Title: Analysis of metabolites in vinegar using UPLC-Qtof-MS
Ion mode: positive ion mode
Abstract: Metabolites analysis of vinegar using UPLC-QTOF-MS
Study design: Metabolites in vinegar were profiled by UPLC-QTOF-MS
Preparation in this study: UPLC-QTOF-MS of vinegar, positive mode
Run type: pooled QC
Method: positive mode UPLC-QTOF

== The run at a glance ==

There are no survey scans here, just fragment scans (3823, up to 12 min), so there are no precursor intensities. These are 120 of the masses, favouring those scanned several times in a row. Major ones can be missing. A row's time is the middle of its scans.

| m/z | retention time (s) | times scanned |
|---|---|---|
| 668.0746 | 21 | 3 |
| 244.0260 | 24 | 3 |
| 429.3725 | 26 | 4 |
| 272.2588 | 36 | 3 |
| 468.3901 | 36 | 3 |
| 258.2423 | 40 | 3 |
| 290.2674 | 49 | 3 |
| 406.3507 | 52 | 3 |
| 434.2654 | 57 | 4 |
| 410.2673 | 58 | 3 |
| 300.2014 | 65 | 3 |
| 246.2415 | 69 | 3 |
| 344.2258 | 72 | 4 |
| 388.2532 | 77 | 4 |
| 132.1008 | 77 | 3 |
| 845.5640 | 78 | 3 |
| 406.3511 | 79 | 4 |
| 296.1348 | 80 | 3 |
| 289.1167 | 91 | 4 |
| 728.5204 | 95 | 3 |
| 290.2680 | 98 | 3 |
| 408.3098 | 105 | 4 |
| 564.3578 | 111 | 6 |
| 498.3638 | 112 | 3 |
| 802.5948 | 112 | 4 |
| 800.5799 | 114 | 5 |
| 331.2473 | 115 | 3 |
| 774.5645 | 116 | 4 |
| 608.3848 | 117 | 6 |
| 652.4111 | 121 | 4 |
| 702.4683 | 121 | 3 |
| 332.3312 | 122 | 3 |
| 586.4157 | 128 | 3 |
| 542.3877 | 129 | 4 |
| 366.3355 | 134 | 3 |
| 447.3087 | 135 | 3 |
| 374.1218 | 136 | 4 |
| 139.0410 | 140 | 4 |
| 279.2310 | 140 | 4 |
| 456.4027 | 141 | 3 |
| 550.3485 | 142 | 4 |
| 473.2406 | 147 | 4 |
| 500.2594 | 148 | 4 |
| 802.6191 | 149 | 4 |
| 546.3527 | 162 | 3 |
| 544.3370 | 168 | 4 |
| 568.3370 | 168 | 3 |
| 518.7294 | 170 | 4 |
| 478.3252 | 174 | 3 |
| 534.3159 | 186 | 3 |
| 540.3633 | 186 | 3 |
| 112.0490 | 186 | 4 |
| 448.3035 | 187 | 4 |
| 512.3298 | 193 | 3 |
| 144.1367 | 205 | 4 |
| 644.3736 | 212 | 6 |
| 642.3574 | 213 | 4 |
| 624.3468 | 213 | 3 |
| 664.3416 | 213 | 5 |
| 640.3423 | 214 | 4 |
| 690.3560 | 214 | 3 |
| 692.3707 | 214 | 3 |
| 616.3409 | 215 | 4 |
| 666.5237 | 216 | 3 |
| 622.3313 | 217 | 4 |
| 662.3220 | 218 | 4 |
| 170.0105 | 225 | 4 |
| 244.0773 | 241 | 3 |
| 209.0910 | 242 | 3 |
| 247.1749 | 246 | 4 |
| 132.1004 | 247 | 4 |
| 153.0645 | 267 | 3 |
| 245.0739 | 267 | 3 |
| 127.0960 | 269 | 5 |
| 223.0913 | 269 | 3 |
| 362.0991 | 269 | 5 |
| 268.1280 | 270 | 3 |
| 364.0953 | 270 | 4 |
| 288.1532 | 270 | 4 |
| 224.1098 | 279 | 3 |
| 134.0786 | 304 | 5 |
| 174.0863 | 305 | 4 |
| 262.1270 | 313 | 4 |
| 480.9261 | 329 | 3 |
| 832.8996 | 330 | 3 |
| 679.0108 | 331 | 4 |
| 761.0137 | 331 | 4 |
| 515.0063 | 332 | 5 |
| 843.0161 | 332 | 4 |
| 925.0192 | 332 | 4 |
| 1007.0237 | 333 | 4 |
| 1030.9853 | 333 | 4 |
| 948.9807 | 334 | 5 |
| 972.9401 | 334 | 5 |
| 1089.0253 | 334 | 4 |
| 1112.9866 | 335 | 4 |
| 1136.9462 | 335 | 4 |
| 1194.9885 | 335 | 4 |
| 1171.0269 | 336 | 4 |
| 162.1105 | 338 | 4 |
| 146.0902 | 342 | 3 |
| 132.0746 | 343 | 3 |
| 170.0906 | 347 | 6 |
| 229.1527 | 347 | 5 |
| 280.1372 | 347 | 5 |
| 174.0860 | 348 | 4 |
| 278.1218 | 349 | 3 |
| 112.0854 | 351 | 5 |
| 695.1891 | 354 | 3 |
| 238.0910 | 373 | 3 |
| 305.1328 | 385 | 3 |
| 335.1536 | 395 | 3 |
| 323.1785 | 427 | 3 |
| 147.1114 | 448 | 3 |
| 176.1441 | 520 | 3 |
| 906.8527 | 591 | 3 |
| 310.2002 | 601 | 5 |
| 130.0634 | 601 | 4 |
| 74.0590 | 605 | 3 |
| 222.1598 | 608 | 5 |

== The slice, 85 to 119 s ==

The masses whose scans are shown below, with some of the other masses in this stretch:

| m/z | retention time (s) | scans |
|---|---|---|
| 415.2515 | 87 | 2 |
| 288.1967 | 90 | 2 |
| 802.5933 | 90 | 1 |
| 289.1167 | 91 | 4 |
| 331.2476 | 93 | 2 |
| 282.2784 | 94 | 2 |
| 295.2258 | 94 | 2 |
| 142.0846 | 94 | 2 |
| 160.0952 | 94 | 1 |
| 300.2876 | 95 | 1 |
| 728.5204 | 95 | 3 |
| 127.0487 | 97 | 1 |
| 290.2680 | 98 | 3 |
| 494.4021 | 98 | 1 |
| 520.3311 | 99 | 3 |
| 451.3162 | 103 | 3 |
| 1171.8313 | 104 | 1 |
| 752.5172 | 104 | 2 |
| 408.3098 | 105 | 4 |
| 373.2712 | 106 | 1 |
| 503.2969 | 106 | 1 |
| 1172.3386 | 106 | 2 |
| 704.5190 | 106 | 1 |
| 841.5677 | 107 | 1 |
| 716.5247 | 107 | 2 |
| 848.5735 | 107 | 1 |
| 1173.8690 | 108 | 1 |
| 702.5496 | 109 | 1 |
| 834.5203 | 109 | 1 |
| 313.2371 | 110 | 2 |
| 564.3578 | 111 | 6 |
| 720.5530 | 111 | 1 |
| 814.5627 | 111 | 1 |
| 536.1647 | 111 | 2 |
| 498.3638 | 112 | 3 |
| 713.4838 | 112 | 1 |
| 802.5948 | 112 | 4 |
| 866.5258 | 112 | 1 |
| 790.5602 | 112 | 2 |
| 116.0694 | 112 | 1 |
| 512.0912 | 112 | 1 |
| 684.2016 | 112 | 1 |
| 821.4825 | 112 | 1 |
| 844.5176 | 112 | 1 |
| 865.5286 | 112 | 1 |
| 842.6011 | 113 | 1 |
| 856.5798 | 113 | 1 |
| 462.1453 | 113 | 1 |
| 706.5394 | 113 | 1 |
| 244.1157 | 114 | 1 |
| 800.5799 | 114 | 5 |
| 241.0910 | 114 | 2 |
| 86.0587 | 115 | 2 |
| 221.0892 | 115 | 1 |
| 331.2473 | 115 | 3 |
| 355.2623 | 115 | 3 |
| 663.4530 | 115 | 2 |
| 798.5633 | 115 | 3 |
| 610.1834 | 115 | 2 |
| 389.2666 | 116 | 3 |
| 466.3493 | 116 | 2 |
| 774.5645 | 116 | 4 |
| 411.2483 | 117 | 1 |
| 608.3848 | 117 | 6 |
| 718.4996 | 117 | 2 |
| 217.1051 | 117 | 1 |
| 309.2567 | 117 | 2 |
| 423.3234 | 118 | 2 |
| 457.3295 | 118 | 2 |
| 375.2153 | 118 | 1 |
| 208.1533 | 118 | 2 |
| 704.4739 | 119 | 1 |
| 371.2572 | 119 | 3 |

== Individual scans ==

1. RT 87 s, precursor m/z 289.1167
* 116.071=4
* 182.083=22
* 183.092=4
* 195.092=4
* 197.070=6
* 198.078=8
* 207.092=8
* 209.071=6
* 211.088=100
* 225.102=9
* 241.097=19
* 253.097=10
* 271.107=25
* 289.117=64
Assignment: C15H17N2O4+; most likely C15H16N2O4 as [M+H]+. No structure assigned.
Fragment ions: 289.117 precursor; 271.107 C15H15N2O3+ (H2O lost); 253.097 C15H13N2O2+ (2 H2O lost); 241.097 C14H13N2O2+ (CH4O2 lost); 225.102 C14H13N2O+ (CH2O2 + H2O lost); 211.088 C13H11N2O+ (C2H6O3 lost); 209.071 C13H9N2O+; 207.092 C14H11N2+; 197.070 C12H9N2O+ (C3H8O3 lost)
Ranked candidates for C15H16N2O4 [M+H]+: OCC(O)C(O)C(O)c1nccc2c1[nH]c1ccccc12 (in silico) (16%); other (84%)

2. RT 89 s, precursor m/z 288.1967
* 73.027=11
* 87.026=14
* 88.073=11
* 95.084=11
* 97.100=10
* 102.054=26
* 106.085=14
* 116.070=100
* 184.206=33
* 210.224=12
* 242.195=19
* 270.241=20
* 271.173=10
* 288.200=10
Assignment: C15H30NO2S+; most likely C15H29NO2S as [M+H]+. No structure assigned.
Fragment ions: 288.200 precursor; 271.173 C15H27O2S+ (NH3 lost); 184.206 C12H26N+; 116.070 C5H10NO2+; 106.085 C4H12NO2+; 102.054 C4H8NO2+; 97.100 C7H13+; 95.084 C7H11+; 88.073 C4H10NO+; 87.026 C4H7S+; 73.027 C3H5O2+
Ranked candidates for C15H29NO2S [M+H]+: 2-undecyl-1,3-thiazolidine-4-carboxylic Acid, CCCCCCCCCCCC1NC(C(=O)O)CS1 (44%); CCCCCCCCCC=CCNC(CS)C(=O)O (in silico) (4%); other (52%)

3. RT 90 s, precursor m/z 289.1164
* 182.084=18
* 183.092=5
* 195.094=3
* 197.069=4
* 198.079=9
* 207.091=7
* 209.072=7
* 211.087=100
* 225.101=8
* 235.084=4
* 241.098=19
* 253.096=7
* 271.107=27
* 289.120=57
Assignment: Precursor loses H2O to 271.107. Formula candidates: C15H17N2O4+ 0.77; C13H22O5P+ 0.17. The first would be C15H16N2O4 as [M+H]+. If C15H17N2O4+: fragments: 271.107 C15H15N2O3+, 253.096 C15H13N2O2+, 241.098 C14H13N2O2+, 225.101 C14H13N2O+, 211.087 C13H11N2O+, 209.072 C13H9N2O+, 207.091 C14H11N2+, 197.069 C12H9N2O+, 183.092 C12H11N2+.

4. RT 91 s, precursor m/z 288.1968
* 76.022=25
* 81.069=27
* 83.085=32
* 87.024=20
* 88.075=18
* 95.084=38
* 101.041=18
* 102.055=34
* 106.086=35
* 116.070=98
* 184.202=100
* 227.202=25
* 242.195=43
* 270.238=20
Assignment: C15H30NO2S+; most likely C15H29NO2S as [M+H]+. No structure assigned.
Fragment ions: 242.195 C14H28NS+ (CH2O2 lost); 227.202 C14H27O2+ (CH3NS lost); 116.070 C5H10NO2+; 106.086 C4H12NO2+; 102.055 C4H8NO2+; 101.041 C5H9S+; 95.084 C7H11+; 88.075 C4H10NO+; 83.085 C6H11+; 81.069 C6H9+; 76.022 C2H6NS+
Ranked candidates for C15H29NO2S [M+H]+: 2-undecyl-1,3-thiazolidine-4-carboxylic Acid, CCCCCCCCCCCC1NC(C(=O)O)CS1 (44%); CCCCCCCCCC=CCNC(CS)C(=O)O (in silico) (4%); other (52%)

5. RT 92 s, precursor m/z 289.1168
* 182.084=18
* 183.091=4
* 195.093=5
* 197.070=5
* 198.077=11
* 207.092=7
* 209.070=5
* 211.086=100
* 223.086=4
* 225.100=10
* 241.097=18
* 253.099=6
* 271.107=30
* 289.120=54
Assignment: C15H17N2O4+; most likely C15H16N2O4 as [M+H]+. No structure assigned.
Fragment ions: 289.120 precursor; 271.107 C15H15N2O3+ (H2O lost); 241.097 C14H13N2O2+ (CH4O2 lost); 225.100 C14H13N2O+ (CH2O2 + H2O lost); 211.086 C13H11N2O+ (C2H6O3 lost); 209.070 C13H9N2O+; 207.092 C14H11N2+; 197.070 C12H9N2O+ (C3H8O3 lost); 195.093 C13H11N2+ (C2H6O4 lost)
Ranked candidates for C15H16N2O4 [M+H]+: OCC(O)C(O)C(O)c1nccc2c1[nH]c1ccccc12 (in silico) (16%); other (84%)

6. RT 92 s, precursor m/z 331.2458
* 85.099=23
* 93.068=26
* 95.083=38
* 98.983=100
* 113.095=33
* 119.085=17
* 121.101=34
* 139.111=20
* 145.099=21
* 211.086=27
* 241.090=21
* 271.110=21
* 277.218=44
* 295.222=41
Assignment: Precursor loses 2 H2O to 295.222. Low-mass fragments fit 121.101 C9H13+, 85.099 C6H13+.

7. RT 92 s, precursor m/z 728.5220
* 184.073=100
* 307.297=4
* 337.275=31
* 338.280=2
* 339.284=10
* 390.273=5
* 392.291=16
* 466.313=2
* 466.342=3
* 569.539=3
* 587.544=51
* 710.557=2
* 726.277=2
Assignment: C40H75NO8P+; most likely C40H74NO8P as [M+H]+. No structure assigned.
Fragment ions: 339.284 C21H39O3+

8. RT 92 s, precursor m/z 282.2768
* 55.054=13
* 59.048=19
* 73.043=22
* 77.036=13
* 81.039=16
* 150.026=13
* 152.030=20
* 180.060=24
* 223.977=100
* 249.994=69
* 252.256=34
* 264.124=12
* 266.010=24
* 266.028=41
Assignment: Ion formula probably C18H36NO+. This ion alone may not settle the call. Some main peaks are unassigned, so the spectrum may be mixed.

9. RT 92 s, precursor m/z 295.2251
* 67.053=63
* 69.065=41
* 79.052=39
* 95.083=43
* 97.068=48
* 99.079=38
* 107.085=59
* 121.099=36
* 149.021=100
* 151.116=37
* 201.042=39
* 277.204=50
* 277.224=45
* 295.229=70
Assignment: The ion is C18H31O3+. Some main peaks are unassigned, so the spectrum may be mixed.

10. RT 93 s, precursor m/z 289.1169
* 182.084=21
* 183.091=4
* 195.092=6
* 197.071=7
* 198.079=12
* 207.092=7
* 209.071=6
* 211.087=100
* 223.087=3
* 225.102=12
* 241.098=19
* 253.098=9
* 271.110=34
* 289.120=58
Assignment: C15H17N2O4+; most likely C15H16N2O4 as [M+H]+. No structure assigned.
Fragment ions: 289.120 precursor; 253.098 C15H13N2O2+ (2 H2O lost); 241.098 C14H13N2O2+ (CH4O2 lost); 225.102 C14H13N2O+ (CH2O2 + H2O lost); 211.087 C13H11N2O+ (C2H6O3 lost); 209.071 C13H9N2O+; 207.092 C14H11N2+; 197.071 C12H9N2O+ (C3H8O3 lost); 195.092 C13H11N2+ (C2H6O4 lost); 183.091 C12H11N2+
Ranked candidates for C15H16N2O4 [M+H]+: OCC(O)C(O)C(O)c1nccc2c1[nH]c1ccccc12 (in silico) (16%); other (84%)

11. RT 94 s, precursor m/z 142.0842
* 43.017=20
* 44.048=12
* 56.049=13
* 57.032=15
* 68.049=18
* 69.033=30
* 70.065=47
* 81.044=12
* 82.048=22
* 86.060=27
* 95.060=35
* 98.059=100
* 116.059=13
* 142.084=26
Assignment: C7H12NO2+; most likely C7H11NO2 as [M+H]+. No structure assigned.
Fragment ions: 142.084 precursor; 98.059 C5H8NO+ (C2H4O lost); 86.060 C4H8NO+ (C3H4O lost); 70.065 C4H8N+ (C3H4O2 lost); 69.033 C4H5O+ (C3H7NO lost); 68.049 C4H6N+ (C3H6O2 lost); 57.032 C3H5O+ (C4H7NO lost); 56.049 C3H6N+ (C4H6O2 lost); 44.048 C2H6N+ (C5H6O2 lost); 43.017 C2H3O+ (C5H9NO lost)

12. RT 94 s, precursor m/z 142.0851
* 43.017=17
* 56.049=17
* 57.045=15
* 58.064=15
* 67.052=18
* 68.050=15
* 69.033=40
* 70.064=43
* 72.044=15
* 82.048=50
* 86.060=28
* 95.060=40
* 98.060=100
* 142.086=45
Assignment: C7H12NO2+; most likely C7H11NO2 as [M+H]+. No structure assigned.
Fragment ions: 142.086 precursor; 98.060 C5H8NO+ (C2H4O lost); 86.060 C4H8NO+ (C3H4O lost); 72.044 C3H6NO+ (C4H6O lost); 70.064 C4H8N+ (C3H4O2 lost); 69.033 C4H5O+ (C3H7NO lost); 68.050 C4H6N+ (C3H6O2 lost); 67.052 C5H7+ (C2H5NO2 lost); 58.064 C3H8N+ (C4H4O2 lost); 56.049 C3H6N+ (C4H6O2 lost); 43.017 C2H3O+ (C5H9NO lost)

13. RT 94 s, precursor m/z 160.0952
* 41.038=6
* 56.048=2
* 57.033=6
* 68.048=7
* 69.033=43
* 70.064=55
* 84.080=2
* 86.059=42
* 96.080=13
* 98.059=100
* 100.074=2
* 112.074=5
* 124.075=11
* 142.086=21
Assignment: The ion is C7H14NO3+.
Fragment ions: 142.086 C7H12NO2+ (H2O lost); 124.075 C7H10NO+ (2 H2O lost); 112.074 C6H10NO+ (CH4O2 lost); 98.059 C5H8NO+ (C2H6O2 lost); 96.080 C6H10N+ (CH2O2 + H2O lost); 86.059 C4H8NO+ (C3H6O2 lost); 70.064 C4H8N+ (C3H6O3 lost); 69.033 C4H5O+ (C3H9NO2 lost); 68.048 C4H6N+ (C3H8O3 lost); 57.033 C3H5O+; 41.038 C3H5+

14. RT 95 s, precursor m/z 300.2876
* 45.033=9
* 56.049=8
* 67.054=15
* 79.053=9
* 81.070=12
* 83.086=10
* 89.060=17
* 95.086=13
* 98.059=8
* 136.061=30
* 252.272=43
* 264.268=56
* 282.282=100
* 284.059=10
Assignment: The ion is C18H38NO2+. Some main peaks are unassigned, so the spectrum may be mixed.

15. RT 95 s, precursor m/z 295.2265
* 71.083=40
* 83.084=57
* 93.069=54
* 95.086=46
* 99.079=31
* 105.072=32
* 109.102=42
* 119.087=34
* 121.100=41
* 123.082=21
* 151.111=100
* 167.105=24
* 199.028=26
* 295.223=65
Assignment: The ion is C18H31O3+.
Fragment ions: 295.223 precursor; 167.105 C10H15O2+; 151.111 C10H15O+; 121.100 C9H13+; 109.102 C8H13+; 99.079 C6H11O+; 95.086 C7H11+; 93.069 C7H9+; 83.084 C6H11+

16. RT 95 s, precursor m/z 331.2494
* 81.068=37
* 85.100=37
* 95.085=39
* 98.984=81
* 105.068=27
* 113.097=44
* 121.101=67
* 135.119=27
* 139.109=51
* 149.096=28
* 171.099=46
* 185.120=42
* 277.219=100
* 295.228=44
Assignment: Precursor loses 2 H2O to 295.228, 3 H2O to 277.219. Low-mass fragments fit 85.100 C6H13+.

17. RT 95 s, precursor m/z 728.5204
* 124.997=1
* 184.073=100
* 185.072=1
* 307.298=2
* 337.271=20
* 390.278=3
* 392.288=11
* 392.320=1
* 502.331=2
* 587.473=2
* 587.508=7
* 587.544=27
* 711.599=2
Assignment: Ion formula probably C40H75NO8P+.
Fragment ions: 337.271 C21H37O3+

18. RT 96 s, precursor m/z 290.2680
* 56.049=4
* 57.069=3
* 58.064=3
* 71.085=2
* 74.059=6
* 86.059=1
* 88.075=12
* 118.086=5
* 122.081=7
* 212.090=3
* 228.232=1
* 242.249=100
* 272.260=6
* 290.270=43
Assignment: Tentatively N,N-bis(2-hydroxyethyl)dodecan-1-amine oxide, CCCCCCCCCCCC[N+]([O-])(CCO)CCO or a related isomer (C16H35NO3, [M+H]+). Class: Organonitrogen compounds.
Fragment ions: 290.270 precursor; 272.260 C16H34NO2+ (H2O lost); 242.249 C15H32NO+ (CH4O2 lost); 122.081 C4H12NO3+; 118.086 C5H12NO2+; 88.075 C4H10NO+; 74.059 C3H8NO+
Ranked candidates for C16H35NO3 [M+H]+: N,N-bis(2-hydroxyethyl)dodecan-1-amine oxide, CCCCCCCCCCCC[N+]([O-])(CCO)CCO (30%); other (70%)

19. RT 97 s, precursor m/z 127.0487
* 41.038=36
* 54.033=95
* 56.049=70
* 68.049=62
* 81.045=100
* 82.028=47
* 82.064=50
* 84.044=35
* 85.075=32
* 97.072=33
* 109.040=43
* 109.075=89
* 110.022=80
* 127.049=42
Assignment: C5H7N2O2+; most likely C5H6N2O2 as [M+H]+. No structure assigned.
Fragment ions: 127.049 precursor; 110.022 C5H4NO2+ (NH3 lost); 109.040 C5H5N2O+ (H2O lost); 84.044 C4H6NO+ (HNCO lost); 82.028 C4H4NO+ (CH3NO lost); 81.045 C4H5N2+ (CH2O2 lost); 68.049 C4H6N+ (CHNO2 lost); 56.049 C3H6N+ (C2HNO2 lost); 54.033 C3H4N+ (C2H3NO2 lost); 41.038 C3H5+ (C2H2N2O2 lost)
Ranked candidates for C5H6N2O2 [M+H]+: Thymine, Cc1cnc(O)nc1O (48%); other (52%)

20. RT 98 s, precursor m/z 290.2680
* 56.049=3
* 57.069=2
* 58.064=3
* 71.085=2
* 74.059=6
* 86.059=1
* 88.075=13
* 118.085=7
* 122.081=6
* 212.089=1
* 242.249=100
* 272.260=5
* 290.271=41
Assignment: The ion is C16H36NO3+.

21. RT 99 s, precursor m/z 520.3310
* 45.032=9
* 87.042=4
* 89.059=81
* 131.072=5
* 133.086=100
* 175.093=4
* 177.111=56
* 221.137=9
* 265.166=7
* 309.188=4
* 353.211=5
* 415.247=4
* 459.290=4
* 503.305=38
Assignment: Tentative: undecaethylene glycol (C22H46O12, [M+NH4]+), OCCOCCOCCOCCOCCOCCOCCOCCOCCOCCOCCO, or a close isomer.
Fragment ions: 503.305 C22H47O12+ (NH3 lost); 221.137 C10H21O5+; 177.111 C8H17O4+; 133.086 C6H13O3+; 89.059 C4H9O2+; 87.042 C4H7O2+

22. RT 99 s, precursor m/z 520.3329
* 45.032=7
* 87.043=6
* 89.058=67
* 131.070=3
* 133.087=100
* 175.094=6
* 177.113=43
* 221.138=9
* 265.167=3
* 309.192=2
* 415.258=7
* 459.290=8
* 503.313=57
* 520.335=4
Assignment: The ion is C22H50NO12+.
Fragment ions: 520.335 precursor; 221.138 C10H21O5+; 175.094 C8H15O4+; 133.087 C6H13O3+; 89.058 C4H9O2+; 87.043 C4H7O2+; 45.032 C2H5O+

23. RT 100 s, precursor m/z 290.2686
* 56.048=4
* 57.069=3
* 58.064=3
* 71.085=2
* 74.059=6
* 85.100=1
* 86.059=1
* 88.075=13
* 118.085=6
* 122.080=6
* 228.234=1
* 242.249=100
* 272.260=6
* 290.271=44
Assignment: Tentatively N,N-bis(2-hydroxyethyl)dodecan-1-amine oxide, CCCCCCCCCCCC[N+]([O-])(CCO)CCO or a related isomer (C16H35NO3, [M+H]+).
Fragment ions: 242.249 C15H32NO+ (CH4O2 lost); 122.080 C4H12NO3+; 118.085 C5H12NO2+; 88.075 C4H10NO+; 74.059 C3H8NO+
Ranked candidates for C16H35NO3 [M+H]+: N,N-bis(2-hydroxyethyl)dodecan-1-amine oxide, CCCCCCCCCCCC[N+]([O-])(CCO)CCO (31%); other (69%)

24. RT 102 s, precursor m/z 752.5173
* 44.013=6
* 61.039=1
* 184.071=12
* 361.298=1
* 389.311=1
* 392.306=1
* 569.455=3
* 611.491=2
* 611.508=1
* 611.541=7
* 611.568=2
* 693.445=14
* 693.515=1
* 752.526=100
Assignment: Ion formula probably C42H75NO8P+.
Fragment ions: 752.526 precursor; 693.515 C41H74O6P+ (CHNO2 lost); 693.445 C39H66O8P+ (C3H9N lost); 611.541 C41H71O3+; 184.071 C5H15NO4P+; 44.013 CH2NO+

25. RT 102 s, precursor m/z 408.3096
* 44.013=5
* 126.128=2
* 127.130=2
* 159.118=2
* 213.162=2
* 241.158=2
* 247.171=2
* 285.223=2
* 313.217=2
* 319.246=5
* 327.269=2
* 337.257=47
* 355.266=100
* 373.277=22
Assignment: The ion is C24H42NO4+.

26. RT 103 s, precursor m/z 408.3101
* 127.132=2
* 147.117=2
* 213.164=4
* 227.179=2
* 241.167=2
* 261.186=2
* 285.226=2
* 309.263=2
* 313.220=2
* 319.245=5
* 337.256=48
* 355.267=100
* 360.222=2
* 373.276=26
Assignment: The ion is C24H42NO4+.
Fragment ions: 213.164 C16H21+

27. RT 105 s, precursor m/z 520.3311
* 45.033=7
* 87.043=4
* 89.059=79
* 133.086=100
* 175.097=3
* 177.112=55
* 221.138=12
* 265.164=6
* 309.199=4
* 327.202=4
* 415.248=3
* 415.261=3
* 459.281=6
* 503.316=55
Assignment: Level 3: C22H46O12 | [M+NH4]+ | undecaethylene glycol or isomer | OCCOCCOCCOCCOCCOCCOCCOCCOCCOCCOCCO.
Fragment ions: 221.138 C10H21O5+; 177.112 C8H17O4+; 175.097 C8H15O4+; 133.086 C6H13O3+; 89.059 C4H9O2+; 87.043 C4H7O2+

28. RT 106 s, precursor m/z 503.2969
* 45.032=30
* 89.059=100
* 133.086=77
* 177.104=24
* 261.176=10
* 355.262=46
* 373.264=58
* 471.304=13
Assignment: Ion formula probably C22H47O12+. This ion alone may not settle the call.
Fragment ions: 133.086 C6H13O3+; 89.059 C4H9O2+; 45.032 C2H5O+

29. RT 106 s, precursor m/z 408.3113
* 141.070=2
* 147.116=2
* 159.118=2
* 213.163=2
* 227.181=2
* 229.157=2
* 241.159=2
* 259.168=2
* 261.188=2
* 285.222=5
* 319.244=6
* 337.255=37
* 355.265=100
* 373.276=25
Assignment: The ion is C24H42NO4+. Class: Steroids and steroid derivatives.
Fragment ions: 373.276 C24H37O3+ (H2O + NH3 lost)

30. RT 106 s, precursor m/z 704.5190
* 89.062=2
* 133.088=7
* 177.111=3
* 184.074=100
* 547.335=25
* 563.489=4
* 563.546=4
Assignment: Lipid: PC 30:1 (C38H74NO8P, [M+H]+).
Fragment ions: 547.335 C28H52O8P+

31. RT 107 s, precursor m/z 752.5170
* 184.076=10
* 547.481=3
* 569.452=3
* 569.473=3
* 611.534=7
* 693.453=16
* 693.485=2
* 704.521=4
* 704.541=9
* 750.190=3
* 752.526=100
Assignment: Ion formula probably C42H75NO8P+.

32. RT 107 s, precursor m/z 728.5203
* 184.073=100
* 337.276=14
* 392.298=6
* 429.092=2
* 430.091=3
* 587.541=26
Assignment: Level 3: PC 32:3 | C40H74NO8P | [M+H]+.
Fragment ions: 587.541 C39H71O3+

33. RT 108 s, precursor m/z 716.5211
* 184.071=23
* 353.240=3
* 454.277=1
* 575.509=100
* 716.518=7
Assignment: Ion formula probably C39H75NO8P+.
Fragment ions: 716.518 precursor; 575.509 C34H72O4P+; 184.071 C5H15NO4P+

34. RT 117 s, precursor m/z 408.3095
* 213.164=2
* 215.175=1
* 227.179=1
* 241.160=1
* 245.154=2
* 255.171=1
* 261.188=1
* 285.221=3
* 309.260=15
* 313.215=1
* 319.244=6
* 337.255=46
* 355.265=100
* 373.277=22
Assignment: The ion is C24H42NO4+. This ion alone may not settle the call.
Fragment ions: 355.265 C24H35O2+ (2 H2O + NH3 lost)

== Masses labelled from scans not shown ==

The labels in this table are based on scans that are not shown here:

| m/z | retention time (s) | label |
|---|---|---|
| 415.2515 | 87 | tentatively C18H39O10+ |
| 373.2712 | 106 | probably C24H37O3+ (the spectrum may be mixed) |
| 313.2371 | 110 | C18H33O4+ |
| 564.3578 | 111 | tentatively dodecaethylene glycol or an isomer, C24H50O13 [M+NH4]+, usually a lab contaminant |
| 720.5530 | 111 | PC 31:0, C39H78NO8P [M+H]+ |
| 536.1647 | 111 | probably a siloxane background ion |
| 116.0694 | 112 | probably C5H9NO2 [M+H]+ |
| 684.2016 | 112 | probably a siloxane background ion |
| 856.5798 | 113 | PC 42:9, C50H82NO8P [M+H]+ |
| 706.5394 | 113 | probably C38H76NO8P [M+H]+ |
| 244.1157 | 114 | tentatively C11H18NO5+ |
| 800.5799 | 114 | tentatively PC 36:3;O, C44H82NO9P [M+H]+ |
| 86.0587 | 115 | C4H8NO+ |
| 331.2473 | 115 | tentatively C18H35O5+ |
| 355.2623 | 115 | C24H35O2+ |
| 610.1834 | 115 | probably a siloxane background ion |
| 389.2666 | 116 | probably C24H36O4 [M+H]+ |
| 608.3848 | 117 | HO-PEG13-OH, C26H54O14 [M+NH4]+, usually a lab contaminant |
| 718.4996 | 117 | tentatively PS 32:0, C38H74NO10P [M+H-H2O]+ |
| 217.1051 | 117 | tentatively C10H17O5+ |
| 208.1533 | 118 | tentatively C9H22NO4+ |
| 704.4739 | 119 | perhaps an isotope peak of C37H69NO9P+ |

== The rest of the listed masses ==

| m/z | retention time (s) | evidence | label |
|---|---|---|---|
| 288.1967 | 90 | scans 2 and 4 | probably C15H29NO2S [M+H]+ |
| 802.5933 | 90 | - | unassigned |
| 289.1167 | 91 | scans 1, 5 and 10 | probably C15H16N2O4 [M+H]+ |
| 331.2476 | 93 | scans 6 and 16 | unassigned |
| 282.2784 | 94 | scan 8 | tentatively C18H36NO+ (the spectrum may be mixed) |
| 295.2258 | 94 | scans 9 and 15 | probably C18H31O3+ (the spectrum may be mixed) |
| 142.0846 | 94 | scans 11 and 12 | probably C7H11NO2 [M+H]+ |
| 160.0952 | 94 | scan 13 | C7H14NO3+ |
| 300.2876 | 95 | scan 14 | probably C18H38NO2+ (the spectrum may be mixed) |
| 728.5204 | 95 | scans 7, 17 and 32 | PC 32:3, C40H74NO8P [M+H]+ |
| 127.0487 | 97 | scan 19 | probably C5H6N2O2 [M+H]+ |
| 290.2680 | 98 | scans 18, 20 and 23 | tentatively N,N-bis(2-hydroxyethyl)dodecan-1-amine oxide or an isomer, C16H35NO3 [M+H]+, usually a lab contaminant |
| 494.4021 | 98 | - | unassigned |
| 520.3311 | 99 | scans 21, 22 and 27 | tentatively undecaethylene glycol or an isomer, C22H46O12 [M+NH4]+, usually a lab contaminant |
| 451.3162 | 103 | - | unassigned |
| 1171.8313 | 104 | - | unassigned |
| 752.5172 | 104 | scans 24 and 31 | tentatively C42H75NO8P+ |
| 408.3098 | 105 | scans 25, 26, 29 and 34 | C24H42NO4+ |
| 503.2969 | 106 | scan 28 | tentatively C22H47O12+ |
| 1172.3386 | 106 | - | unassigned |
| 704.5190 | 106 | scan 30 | PC 30:1, C38H74NO8P [M+H]+ |
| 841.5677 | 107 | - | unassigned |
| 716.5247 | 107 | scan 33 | tentatively C39H75NO8P+ |
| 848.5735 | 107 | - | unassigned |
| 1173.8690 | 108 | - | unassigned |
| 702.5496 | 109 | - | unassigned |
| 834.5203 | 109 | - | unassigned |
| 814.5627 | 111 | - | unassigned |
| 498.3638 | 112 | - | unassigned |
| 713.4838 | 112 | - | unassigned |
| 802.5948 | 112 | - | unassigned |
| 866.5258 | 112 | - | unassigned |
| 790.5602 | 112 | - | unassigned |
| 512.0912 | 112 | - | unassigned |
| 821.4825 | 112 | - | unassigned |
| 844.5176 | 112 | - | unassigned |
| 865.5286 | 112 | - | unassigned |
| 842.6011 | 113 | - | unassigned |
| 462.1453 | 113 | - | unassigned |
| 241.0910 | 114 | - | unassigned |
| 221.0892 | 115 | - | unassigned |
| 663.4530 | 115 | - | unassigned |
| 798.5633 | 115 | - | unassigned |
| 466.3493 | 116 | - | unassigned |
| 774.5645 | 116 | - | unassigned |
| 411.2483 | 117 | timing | probably [M+Na]+ of the molecule that gives 389.2666 (C24H36O4) |
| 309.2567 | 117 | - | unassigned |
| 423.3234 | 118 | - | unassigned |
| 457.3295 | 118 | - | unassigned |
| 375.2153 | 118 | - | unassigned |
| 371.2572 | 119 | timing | probably [M+H-H2O]+ of the molecule that gives 389.2666 (C24H36O4) |

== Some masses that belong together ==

- At 116 s, 3 masses probably come from one molecule, C24H36O4: 389.2666 [M+H]+, 411.2483 [M+Na]+ and 371.2572 [M+H-H2O]+.